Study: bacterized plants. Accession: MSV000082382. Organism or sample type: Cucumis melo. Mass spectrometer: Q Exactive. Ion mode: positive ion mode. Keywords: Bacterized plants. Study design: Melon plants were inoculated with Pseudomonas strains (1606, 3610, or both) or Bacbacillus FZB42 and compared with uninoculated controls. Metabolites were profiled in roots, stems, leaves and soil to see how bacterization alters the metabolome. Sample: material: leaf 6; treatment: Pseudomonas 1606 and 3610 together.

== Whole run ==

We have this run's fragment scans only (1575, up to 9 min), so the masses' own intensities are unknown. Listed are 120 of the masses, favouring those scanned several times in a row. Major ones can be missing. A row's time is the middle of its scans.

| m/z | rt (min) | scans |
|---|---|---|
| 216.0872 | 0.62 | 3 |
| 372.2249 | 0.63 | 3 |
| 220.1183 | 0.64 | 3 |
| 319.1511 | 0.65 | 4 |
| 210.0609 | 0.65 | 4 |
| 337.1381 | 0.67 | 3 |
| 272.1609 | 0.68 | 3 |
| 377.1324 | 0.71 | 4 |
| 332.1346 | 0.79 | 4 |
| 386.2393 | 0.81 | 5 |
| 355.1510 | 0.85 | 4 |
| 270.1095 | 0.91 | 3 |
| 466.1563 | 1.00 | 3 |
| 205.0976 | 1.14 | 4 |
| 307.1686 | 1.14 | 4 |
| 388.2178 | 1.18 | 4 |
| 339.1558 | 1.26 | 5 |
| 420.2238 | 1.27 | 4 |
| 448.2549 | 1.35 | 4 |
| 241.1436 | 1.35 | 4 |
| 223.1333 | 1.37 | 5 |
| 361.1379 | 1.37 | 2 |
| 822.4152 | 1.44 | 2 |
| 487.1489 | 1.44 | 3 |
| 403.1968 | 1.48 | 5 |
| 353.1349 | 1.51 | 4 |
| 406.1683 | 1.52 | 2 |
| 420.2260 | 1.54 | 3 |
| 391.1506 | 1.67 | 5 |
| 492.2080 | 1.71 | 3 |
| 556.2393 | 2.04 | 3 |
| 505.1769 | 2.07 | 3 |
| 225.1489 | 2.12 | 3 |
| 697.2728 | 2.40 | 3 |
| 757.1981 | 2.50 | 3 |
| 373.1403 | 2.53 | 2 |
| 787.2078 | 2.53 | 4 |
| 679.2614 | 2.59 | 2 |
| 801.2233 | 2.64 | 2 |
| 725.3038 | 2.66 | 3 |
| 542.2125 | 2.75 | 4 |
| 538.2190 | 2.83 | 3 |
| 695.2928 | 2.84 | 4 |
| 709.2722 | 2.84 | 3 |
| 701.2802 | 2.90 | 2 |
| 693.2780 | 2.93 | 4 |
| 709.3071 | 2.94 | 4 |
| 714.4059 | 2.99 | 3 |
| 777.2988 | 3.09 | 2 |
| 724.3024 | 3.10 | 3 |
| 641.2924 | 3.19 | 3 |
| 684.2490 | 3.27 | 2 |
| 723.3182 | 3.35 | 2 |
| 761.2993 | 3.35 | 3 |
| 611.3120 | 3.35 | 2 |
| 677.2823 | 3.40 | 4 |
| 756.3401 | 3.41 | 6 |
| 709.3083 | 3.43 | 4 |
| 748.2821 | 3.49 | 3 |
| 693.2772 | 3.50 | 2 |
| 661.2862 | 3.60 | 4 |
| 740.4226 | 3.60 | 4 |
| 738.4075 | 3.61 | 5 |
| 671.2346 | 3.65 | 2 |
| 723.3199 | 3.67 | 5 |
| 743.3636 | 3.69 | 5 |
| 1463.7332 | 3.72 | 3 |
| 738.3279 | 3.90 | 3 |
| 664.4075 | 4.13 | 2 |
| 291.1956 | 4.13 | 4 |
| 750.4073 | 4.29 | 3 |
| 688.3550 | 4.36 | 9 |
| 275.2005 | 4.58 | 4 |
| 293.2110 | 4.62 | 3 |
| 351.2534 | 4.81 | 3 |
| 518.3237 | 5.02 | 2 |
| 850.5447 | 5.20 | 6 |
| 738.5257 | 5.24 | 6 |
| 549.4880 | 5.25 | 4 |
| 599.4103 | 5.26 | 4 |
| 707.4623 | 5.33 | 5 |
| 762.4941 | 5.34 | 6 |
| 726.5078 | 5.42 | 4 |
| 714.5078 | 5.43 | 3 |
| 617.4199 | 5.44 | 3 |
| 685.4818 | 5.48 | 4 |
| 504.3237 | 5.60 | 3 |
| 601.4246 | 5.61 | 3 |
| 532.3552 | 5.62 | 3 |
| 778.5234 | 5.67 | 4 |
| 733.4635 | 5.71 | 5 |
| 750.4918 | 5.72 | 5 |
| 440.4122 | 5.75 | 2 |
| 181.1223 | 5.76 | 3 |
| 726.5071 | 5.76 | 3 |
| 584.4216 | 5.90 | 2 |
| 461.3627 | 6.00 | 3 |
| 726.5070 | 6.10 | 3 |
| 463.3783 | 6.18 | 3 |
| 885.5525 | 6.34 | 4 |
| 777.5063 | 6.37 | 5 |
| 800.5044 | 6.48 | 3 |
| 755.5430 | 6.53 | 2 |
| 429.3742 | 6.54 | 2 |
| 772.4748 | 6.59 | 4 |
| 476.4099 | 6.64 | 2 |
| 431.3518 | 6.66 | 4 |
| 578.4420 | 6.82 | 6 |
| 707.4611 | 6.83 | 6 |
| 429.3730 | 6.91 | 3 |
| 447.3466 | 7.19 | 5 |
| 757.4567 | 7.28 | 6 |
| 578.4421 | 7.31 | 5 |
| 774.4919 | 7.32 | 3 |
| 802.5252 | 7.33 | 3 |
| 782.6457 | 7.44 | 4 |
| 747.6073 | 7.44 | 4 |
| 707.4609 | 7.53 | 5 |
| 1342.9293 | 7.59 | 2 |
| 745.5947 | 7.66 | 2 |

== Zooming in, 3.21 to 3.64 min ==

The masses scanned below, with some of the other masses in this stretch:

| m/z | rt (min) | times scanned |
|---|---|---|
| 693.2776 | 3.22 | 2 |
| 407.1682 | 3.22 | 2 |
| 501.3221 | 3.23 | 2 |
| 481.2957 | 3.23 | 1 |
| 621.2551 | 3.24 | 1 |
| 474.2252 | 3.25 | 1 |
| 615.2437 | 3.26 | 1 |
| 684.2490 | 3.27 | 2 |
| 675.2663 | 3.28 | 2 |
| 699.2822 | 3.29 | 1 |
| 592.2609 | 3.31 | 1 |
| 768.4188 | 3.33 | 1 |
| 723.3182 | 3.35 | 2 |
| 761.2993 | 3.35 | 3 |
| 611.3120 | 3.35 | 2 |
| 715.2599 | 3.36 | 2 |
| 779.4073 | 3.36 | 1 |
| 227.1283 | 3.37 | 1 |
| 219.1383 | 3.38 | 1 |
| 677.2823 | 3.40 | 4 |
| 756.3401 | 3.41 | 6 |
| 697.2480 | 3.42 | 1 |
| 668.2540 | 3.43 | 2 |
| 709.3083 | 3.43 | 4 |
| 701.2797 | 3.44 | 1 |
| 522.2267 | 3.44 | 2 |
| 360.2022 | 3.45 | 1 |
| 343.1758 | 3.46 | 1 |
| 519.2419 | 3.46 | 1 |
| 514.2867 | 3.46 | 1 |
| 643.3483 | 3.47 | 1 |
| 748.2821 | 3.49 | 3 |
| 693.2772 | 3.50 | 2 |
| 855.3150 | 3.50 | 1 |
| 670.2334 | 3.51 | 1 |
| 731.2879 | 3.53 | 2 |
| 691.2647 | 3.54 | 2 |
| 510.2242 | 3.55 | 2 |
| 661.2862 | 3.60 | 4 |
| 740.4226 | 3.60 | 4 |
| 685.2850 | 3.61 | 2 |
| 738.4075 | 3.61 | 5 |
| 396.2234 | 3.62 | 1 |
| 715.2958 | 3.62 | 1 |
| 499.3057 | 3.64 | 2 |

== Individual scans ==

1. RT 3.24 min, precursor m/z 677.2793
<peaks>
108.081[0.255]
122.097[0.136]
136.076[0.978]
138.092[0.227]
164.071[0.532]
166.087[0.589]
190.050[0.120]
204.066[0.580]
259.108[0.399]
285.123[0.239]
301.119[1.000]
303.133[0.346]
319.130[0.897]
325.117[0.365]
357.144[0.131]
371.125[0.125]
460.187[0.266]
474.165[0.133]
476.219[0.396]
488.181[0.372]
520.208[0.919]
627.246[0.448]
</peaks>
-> Best ion formula, uncertain: C35H41N4O10+. The call may need more than this one scan.
Annotated peaks:
- 108.081 C7H10N+
- 122.097 C8H12N+
- 136.076 C8H10NO+
- 138.092 C8H12NO+
- 164.071 C9H10NO2+
- 166.087 C9H12NO2+
- 190.050 C10H8NO3+
- 204.066 C11H10NO3+
- 259.108 C14H15N2O3+
- 285.123 C16H17N2O3+
- 301.119 C16H17N2O4+
- 303.133 C16H19N2O4+
- 319.130 C16H19N2O5+
- 325.117 C18H17N2O4+
- 357.144 C19H21N2O5+
- 371.125 C19H19N2O6+
- 460.187 C26H26N3O5+
- 474.165 C26H24N3O6+
- 476.219 C27H30N3O5+
- 488.181 C27H26N3O6+
- 520.208 C28H30N3O7+
- 627.246 C34H35N4O8+

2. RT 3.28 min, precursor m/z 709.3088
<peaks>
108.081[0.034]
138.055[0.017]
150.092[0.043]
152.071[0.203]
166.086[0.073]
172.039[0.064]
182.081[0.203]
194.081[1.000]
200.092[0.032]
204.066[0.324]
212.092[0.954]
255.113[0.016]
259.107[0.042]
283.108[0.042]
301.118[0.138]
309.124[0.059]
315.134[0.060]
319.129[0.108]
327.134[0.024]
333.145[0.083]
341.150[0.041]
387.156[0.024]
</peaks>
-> Fragments with one fitting formula: 152.071 C8H10NO2+. Tentative formulas, best first: C36H45N4O11+, score 0.10.

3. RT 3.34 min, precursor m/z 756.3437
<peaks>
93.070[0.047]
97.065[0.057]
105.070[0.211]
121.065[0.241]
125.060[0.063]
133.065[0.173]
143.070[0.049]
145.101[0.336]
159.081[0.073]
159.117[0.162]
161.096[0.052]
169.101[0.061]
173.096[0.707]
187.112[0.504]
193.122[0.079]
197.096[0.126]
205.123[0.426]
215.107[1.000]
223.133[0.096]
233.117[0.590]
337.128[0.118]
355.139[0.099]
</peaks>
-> Best ion formula, uncertain: C36H54NO16+.
Annotated peaks:
- 93.070 C7H9+
- 97.065 C6H9O+
- 105.070 C8H9+
- 121.065 C8H9O+
- 125.060 C7H9O2+
- 133.065 C9H9O+
- 143.070 C7H11O3+
- 145.101 C11H13+
- 159.081 C11H11O+
- 159.117 C12H15+
- 161.096 C11H13O+
- 169.101 C13H13+
- 173.096 C12H13O+
- 187.112 C13H15O+
- 193.122 C12H17O2+
- 197.096 C14H13O+
- 205.123 C13H17O2+
- 215.107 C14H15O2+
- 223.133 C13H19O3+
- 233.117 C14H17O3+
- 337.128 C17H21O7+
- 355.139 C17H23O8+

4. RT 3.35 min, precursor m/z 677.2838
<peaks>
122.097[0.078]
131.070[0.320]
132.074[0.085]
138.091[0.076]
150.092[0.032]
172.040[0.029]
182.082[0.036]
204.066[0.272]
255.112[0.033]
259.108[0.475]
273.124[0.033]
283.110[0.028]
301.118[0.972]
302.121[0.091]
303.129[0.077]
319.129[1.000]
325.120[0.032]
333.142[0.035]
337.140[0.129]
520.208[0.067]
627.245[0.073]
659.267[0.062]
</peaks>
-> Best ion formula, uncertain: C35H41N4O10+. The call may need more than this one scan.
Annotated peaks:
- 122.097 C8H12N+
- 131.070 C6H11O3+
- 138.091 C8H12NO+
- 204.066 C11H10NO3+
- 259.108 C14H15N2O3+
- 301.118 C16H17N2O4+
- 319.129 C16H19N2O5+
- 337.140 C16H21N2O6+
- 520.208 C28H30N3O7+
- 627.245 C34H35N4O8+

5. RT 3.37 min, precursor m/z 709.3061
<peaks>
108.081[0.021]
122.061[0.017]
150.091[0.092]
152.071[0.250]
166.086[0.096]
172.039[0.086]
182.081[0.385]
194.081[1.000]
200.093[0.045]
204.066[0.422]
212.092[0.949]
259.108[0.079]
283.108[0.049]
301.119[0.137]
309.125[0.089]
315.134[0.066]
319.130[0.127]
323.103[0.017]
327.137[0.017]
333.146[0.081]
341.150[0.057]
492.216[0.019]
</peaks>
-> Fragments with one fitting formula: 152.071 C8H10NO2+, 150.091 C9H12NO+. Tentative formulas, best first: C29H50N4O14P+, score 0.08.

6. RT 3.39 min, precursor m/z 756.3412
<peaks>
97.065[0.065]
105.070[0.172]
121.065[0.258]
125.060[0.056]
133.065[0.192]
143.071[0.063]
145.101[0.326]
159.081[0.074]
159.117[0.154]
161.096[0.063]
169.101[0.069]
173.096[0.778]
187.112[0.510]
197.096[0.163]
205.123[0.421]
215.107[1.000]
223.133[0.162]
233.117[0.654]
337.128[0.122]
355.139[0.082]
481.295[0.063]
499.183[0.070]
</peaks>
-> Best ion formula, uncertain: C36H54NO16+.
Annotated peaks:
- 97.065 C6H9O+
- 105.070 C8H9+
- 121.065 C8H9O+
- 125.060 C7H9O2+
- 133.065 C9H9O+
- 143.071 C7H11O3+
- 145.101 C11H13+
- 159.081 C11H11O+
- 159.117 C12H15+
- 161.096 C11H13O+
- 169.101 C13H13+
- 173.096 C12H13O+
- 187.112 C13H15O+
- 197.096 C14H13O+
- 205.123 C13H17O2+
- 215.107 C14H15O2+
- 223.133 C13H19O3+
- 233.117 C14H17O3+
- 337.128 C17H21O7+
- 355.139 C17H23O8+
- 481.295 C30H41O5+
- 499.183 C23H31O12+

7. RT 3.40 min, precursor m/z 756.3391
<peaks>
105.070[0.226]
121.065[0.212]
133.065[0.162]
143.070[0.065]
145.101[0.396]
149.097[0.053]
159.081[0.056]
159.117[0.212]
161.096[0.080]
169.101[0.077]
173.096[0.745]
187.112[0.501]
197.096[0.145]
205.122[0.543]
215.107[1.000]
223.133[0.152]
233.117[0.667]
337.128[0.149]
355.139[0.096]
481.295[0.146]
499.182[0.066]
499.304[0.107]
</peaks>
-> Fragments with one fitting formula: 169.101 C13H13+, 159.117 C12H15+, 149.097 C10H13O+, 145.101 C11H13+, 143.070 C7H11O3+, 121.065 C8H9O+, 105.070 C8H9+. Tentative formulas, best first: C43H50NO11+, score 0.47.

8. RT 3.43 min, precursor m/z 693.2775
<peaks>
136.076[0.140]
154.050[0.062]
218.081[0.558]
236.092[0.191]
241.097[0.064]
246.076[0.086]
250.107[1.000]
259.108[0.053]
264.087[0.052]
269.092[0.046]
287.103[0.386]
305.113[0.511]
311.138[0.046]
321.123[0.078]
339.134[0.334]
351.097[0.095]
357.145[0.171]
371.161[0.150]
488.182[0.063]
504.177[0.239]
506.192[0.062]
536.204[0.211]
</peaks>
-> Best ion formula, uncertain: C35H41N4O11+. Another ion of the same compound would help confirm this.
Annotated peaks:
- 136.076 C8H10NO+
- 154.050 C7H8NO3+
- 218.081 C12H12NO3+
- 236.092 C12H14NO4+
- 241.097 C14H13N2O2+
- 246.076 C13H12NO4+
- 250.107 C13H16NO4+
- 259.108 C14H15N2O3+
- 264.087 C13H14NO5+
- 269.092 C15H13N2O3+
- 287.103 C15H15N2O4+
- 305.113 C15H17N2O5+
- 311.138 C18H19N2O3+
- 321.123 C19H17N2O3+
- 339.134 C19H19N2O4+
- 351.097 C19H15N2O5+
- 357.145 C19H21N2O5+
- 371.161 C20H23N2O5+
- 488.182 C27H26N3O6+
- 504.177 C27H26N3O7+
- 506.192 C27H28N3O7+
- 536.204 C28H30N3O8+

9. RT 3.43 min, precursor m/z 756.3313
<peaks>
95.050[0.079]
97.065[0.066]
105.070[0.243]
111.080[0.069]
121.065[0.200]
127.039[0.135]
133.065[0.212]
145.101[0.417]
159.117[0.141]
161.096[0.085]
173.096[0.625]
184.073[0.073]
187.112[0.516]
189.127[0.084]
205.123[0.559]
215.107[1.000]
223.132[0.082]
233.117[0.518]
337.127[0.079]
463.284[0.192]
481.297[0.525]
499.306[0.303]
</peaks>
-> Fragments with one fitting formula: 159.117 C12H15+, 145.101 C11H13+, 127.039 C6H7O3+, 121.065 C8H9O+, 111.080 C7H11O+, 105.070 C8H9+, 97.065 C6H9O+, 95.050 C6H7O+. Tentative formulas, best first: C36H51N3NaO13+, score 0.08.

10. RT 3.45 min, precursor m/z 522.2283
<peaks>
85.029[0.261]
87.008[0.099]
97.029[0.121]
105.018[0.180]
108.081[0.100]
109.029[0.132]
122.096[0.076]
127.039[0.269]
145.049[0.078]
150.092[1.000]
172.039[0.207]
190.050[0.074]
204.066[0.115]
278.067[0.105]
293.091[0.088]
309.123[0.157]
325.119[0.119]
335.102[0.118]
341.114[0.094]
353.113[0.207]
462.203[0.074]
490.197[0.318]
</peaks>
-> Fragments with one fitting formula: 150.092 C9H12NO+, 127.039 C6H7O3+, 122.096 C8H12N+, 109.029 C6H5O2+, 108.081 C7H10N+, 105.018 C3H5O4+, 97.029 C5H5O2+, 87.008 C3H3O3+, 85.029 C4H5O2+.

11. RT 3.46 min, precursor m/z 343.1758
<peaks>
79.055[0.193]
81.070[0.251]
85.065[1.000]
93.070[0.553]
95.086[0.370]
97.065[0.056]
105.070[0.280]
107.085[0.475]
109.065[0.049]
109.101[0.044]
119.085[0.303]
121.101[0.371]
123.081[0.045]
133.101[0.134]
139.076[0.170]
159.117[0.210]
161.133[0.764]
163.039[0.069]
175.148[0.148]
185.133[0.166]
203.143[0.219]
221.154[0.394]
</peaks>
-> Best ion formula, uncertain: C17H27O7+. Another ion of the same compound would help confirm this.
Annotated peaks:
- 79.055 C6H7+
- 81.070 C6H9+
- 85.065 C5H9O+
- 93.070 C7H9+
- 95.086 C7H11+
- 97.065 C6H9O+
- 105.070 C8H9+
- 107.085 C8H11+
- 109.065 C7H9O+
- 109.101 C8H13+
- 119.085 C9H11+
- 121.101 C9H13+
- 123.081 C8H11O+
- 133.101 C10H13+
- 139.076 C8H11O2+
- 159.117 C12H15+
- 161.133 C12H17+
- 163.039 C9H7O3+
- 175.148 C13H19+
- 185.133 C14H17+
- 203.143 C14H19O+
- 221.154 C14H21O2+

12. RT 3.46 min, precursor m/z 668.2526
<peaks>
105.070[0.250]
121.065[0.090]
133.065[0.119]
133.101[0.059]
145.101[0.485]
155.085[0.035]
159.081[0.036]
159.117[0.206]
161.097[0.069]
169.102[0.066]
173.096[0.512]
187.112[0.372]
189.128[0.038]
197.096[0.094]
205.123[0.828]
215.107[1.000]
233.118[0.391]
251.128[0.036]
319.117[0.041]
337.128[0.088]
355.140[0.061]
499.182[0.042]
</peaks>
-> Likely formula C31H38O15 ([M+NH4]+, ion C31H42NO15+).
Annotated peaks:
- 105.070 C8H9+
- 121.065 C8H9O+
- 133.065 C9H9O+
- 133.101 C10H13+
- 145.101 C11H13+
- 159.117 C12H15+
- 161.097 C11H13O+
- 169.102 C13H13+
- 173.096 C12H13O+
- 187.112 C13H15O+
- 197.096 C14H13O+
- 205.123 C13H17O2+
- 215.107 C14H15O2+
- 233.118 C14H17O3+
- 319.117 C17H19O6+
- 337.128 C17H21O7+
- 355.140 C17H23O8+
- 499.182 C23H31O12+

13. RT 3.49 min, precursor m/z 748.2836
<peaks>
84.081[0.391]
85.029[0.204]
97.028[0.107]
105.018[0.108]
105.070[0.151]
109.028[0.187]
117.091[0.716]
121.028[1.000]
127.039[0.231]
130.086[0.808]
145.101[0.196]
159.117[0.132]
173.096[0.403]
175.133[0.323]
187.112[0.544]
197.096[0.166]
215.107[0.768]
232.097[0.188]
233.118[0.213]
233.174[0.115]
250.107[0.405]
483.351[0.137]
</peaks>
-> Fragments with one fitting formula: 159.117 C12H15+, 145.101 C11H13+, 130.086 C6H12NO2+, 127.039 C6H7O3+, 117.091 C6H13O2+, 105.070 C8H9+, 105.018 C3H5O4+, 97.028 C5H5O2+, 85.029 C4H5O2+, 84.081 C5H10N+. Tentative formulas, best first: C36H46NO16+, score 0.23.

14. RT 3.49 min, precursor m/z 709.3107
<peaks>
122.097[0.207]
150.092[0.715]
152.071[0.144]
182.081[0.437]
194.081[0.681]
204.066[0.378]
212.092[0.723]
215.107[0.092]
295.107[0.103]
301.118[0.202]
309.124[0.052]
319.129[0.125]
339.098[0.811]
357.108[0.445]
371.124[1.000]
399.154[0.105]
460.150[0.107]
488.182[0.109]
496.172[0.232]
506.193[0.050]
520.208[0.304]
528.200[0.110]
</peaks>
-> Fragments with one fitting formula: 152.071 C8H10NO2+, 150.092 C9H12NO+, 122.097 C8H12N+.

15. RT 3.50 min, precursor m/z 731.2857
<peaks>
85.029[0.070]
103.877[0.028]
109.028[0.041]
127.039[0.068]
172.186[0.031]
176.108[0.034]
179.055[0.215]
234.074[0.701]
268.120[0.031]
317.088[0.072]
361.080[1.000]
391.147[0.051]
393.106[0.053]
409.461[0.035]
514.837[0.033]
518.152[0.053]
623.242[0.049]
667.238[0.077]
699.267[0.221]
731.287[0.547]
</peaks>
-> Fragments with one fitting formula: 127.039 C6H7O3+, 85.029 C4H5O2+.

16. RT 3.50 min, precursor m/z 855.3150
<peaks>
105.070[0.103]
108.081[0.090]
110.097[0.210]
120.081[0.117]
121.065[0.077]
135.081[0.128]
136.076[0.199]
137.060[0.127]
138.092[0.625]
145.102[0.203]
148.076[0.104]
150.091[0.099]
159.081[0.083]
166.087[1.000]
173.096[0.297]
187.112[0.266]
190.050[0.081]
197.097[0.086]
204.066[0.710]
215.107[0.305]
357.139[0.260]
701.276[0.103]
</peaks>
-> Fragments with one fitting formula: 166.087 C9H12NO2+, 150.091 C9H12NO+, 145.102 C11H13+, 138.092 C8H12NO+, 136.076 C8H10NO+, 135.081 C9H11O+, 121.065 C8H9O+, 120.081 C8H10N+, 110.097 C7H12N+, 108.081 C7H10N+, 105.070 C8H9+.

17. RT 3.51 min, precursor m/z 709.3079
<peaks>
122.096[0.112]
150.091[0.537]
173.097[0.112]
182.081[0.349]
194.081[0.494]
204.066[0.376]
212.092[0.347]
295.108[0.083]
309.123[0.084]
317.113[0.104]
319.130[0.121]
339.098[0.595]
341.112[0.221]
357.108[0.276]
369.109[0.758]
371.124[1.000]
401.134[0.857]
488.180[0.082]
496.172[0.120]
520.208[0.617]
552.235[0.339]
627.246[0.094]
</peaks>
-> Fragments with one fitting formula: 150.091 C9H12NO+, 122.096 C8H12N+.

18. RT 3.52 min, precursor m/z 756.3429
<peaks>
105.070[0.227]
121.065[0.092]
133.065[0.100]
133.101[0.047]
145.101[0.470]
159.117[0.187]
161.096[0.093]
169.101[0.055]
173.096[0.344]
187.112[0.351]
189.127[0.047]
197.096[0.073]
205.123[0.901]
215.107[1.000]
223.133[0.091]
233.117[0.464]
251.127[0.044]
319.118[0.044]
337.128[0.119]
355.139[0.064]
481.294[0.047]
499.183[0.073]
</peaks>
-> Best ion formula, uncertain: C36H54NO16+.
Annotated peaks:
- 105.070 C8H9+
- 121.065 C8H9O+
- 133.065 C9H9O+
- 133.101 C10H13+
- 145.101 C11H13+
- 159.117 C12H15+
- 161.096 C11H13O+
- 169.101 C13H13+
- 173.096 C12H13O+
- 187.112 C13H15O+
- 189.127 C13H17O+
- 197.096 C14H13O+
- 205.123 C13H17O2+
- 215.107 C14H15O2+
- 223.133 C13H19O3+
- 233.117 C14H17O3+
- 251.127 C14H19O4+
- 319.118 C17H19O6+
- 337.128 C17H21O7+
- 355.139 C17H23O8+
- 481.294 C30H41O5+
- 499.183 C23H31O12+

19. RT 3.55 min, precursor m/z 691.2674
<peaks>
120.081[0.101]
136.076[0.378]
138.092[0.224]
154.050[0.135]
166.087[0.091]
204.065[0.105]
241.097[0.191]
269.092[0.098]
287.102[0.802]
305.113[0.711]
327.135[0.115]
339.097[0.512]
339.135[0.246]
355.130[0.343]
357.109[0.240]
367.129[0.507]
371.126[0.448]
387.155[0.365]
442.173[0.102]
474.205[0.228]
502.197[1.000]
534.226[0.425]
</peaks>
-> Fragments with one fitting formula: 166.087 C9H12NO2+, 154.050 C7H8NO3+, 138.092 C8H12NO+, 136.076 C8H10NO+, 120.081 C8H10N+.

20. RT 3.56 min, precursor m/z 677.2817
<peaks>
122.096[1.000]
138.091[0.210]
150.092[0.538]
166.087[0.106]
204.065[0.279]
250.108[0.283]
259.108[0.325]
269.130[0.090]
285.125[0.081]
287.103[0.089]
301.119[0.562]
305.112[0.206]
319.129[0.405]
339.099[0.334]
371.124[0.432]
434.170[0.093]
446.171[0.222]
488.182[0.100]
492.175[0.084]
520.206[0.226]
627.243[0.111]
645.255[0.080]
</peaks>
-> Best ion formula, uncertain: C35H41N4O10+. This scan alone may not settle the call.
Annotated peaks:
- 122.096 C8H12N+
- 138.091 C8H12NO+
- 150.092 C9H12NO+
- 166.087 C9H12NO2+
- 204.065 C11H10NO3+
- 250.108 C13H16NO4+
- 259.108 C14H15N2O3+
- 285.125 C16H17N2O3+
- 287.103 C15H15N2O4+
- 301.119 C16H17N2O4+
- 305.112 C15H17N2O5+
- 319.129 C16H19N2O5+
- 339.099 C21H13N3O2+•
- 371.124 C19H19N2O6+
- 434.170 C24H24N3O5+
- 446.171 C25H24N3O5+
- 488.182 C27H26N3O6+
- 520.206 C25H32N2O10+•
- 645.255 C34H37N4O9+ (loss of CH4O)

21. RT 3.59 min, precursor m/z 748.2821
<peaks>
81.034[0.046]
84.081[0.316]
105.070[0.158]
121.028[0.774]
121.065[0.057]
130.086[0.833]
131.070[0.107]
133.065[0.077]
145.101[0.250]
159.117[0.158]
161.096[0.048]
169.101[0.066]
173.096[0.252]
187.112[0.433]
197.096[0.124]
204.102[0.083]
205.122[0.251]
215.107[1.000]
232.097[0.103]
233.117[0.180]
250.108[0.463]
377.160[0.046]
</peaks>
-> Tentative formulas, best first: C36H46NO16+, score 0.70. If C36H46NO16+: assigned product ions: 377.160 C20H25O7+, 250.108 C13H16NO4+, 233.117 C14H17O3+, 232.097 C13H14NO3+, 215.107 C14H15O2+, 205.122 C13H17O2+, 204.102 C12H14NO2+, 197.096 C14H13O+, 187.112 C13H15O+, 173.096 C12H13O+, 169.101 C13H13+, 161.096 C11H13O+, 159.117 C12H15+, 145.101 C11H13+, 133.065 C9H9O+, 131.070 C6H11O3+, 121.065 C8H9O+, 121.028 C7H5O2+, 105.070 C8H9+, 81.034 C5H5O+.

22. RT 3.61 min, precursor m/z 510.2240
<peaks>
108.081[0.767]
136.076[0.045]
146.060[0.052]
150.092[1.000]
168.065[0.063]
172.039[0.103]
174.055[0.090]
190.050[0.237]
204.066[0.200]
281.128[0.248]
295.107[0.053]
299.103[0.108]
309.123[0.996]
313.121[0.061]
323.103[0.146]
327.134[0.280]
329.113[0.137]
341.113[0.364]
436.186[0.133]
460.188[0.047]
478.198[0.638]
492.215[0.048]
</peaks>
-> Best ion formula, uncertain: C27H32N3O7+.
Annotated peaks:
- 108.081 C7H10N+
- 136.076 C8H10NO+
- 146.060 C9H8NO+
- 150.092 C9H12NO+
- 168.065 C8H10NO3+
- 172.039 C10H6NO2+
- 174.055 C10H8NO2+
- 190.050 C10H8NO3+
- 204.066 C11H10NO3+
- 281.128 C17H17N2O2+
- 295.107 C17H15N2O3+
- 299.103 C16H15N2O4+
- 309.123 C18H17N2O3+
- 323.103 C18H15N2O4+
- 327.134 C18H19N2O4+
- 329.113 C17H17N2O5+
- 341.113 C18H17N2O5+
- 436.186 C24H26N3O5+ (loss of C3H6O2)
- 460.188 C26H26N3O5+
- 478.198 C26H28N3O6+ (loss of CH4O)
- 492.215 C27H30N3O6+ (loss of H2O)

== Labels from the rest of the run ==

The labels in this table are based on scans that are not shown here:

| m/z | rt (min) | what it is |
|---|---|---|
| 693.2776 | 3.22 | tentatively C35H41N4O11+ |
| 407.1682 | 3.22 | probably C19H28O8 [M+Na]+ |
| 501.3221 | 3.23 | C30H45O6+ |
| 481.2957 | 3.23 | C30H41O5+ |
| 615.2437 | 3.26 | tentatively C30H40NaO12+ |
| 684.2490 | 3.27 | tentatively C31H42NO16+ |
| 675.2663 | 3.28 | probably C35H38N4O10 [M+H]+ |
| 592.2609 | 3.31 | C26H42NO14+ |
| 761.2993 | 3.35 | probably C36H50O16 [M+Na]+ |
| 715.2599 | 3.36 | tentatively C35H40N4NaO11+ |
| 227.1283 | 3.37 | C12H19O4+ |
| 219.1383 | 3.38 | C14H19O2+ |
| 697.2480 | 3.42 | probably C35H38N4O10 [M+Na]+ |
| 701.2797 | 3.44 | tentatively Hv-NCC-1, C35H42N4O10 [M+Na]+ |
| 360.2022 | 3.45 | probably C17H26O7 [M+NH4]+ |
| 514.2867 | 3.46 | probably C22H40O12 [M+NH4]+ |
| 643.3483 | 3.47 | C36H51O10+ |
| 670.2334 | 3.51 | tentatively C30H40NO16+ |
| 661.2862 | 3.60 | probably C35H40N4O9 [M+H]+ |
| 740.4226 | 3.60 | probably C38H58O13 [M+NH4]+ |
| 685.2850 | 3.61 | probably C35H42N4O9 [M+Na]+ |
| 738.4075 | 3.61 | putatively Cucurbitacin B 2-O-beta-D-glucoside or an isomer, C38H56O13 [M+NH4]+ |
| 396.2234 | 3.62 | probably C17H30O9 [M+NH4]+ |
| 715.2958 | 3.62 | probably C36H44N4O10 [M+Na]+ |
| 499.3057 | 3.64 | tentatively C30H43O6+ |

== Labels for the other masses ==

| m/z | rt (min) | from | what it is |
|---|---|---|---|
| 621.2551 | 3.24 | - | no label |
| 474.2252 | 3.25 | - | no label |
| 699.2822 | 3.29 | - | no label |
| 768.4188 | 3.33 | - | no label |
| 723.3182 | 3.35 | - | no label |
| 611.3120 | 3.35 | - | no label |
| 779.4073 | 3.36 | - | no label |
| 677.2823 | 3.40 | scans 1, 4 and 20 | tentatively C35H41N4O10+ |
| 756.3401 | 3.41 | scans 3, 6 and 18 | tentatively C36H54NO16+ |
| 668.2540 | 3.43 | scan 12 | probably C31H38O15 [M+NH4]+ |
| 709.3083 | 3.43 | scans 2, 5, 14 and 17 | no label |
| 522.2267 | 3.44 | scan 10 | no label |
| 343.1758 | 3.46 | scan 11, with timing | probably [M+H]+ of the molecule that gives 360.2022 (C17H26O7) |
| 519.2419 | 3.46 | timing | probably [M+Na]+ of the molecule that gives 514.2867 (C22H40O12) |
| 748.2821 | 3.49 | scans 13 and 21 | no label |
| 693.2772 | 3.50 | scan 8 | tentatively C35H41N4O11+ |
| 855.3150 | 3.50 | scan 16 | no label |
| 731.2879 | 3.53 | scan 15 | no label |
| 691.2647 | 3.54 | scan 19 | no label |
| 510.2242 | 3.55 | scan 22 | tentatively C27H32N3O7+ |

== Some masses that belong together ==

- At 3.45 min, 2 masses probably come from one molecule, C17H26O7: 360.2022 [M+NH4]+ and 343.1758 [M+H]+.
- At 3.46 min, 2 masses probably come from one molecule, C22H40O12: 514.2867 [M+NH4]+ and 519.2419 [M+Na]+.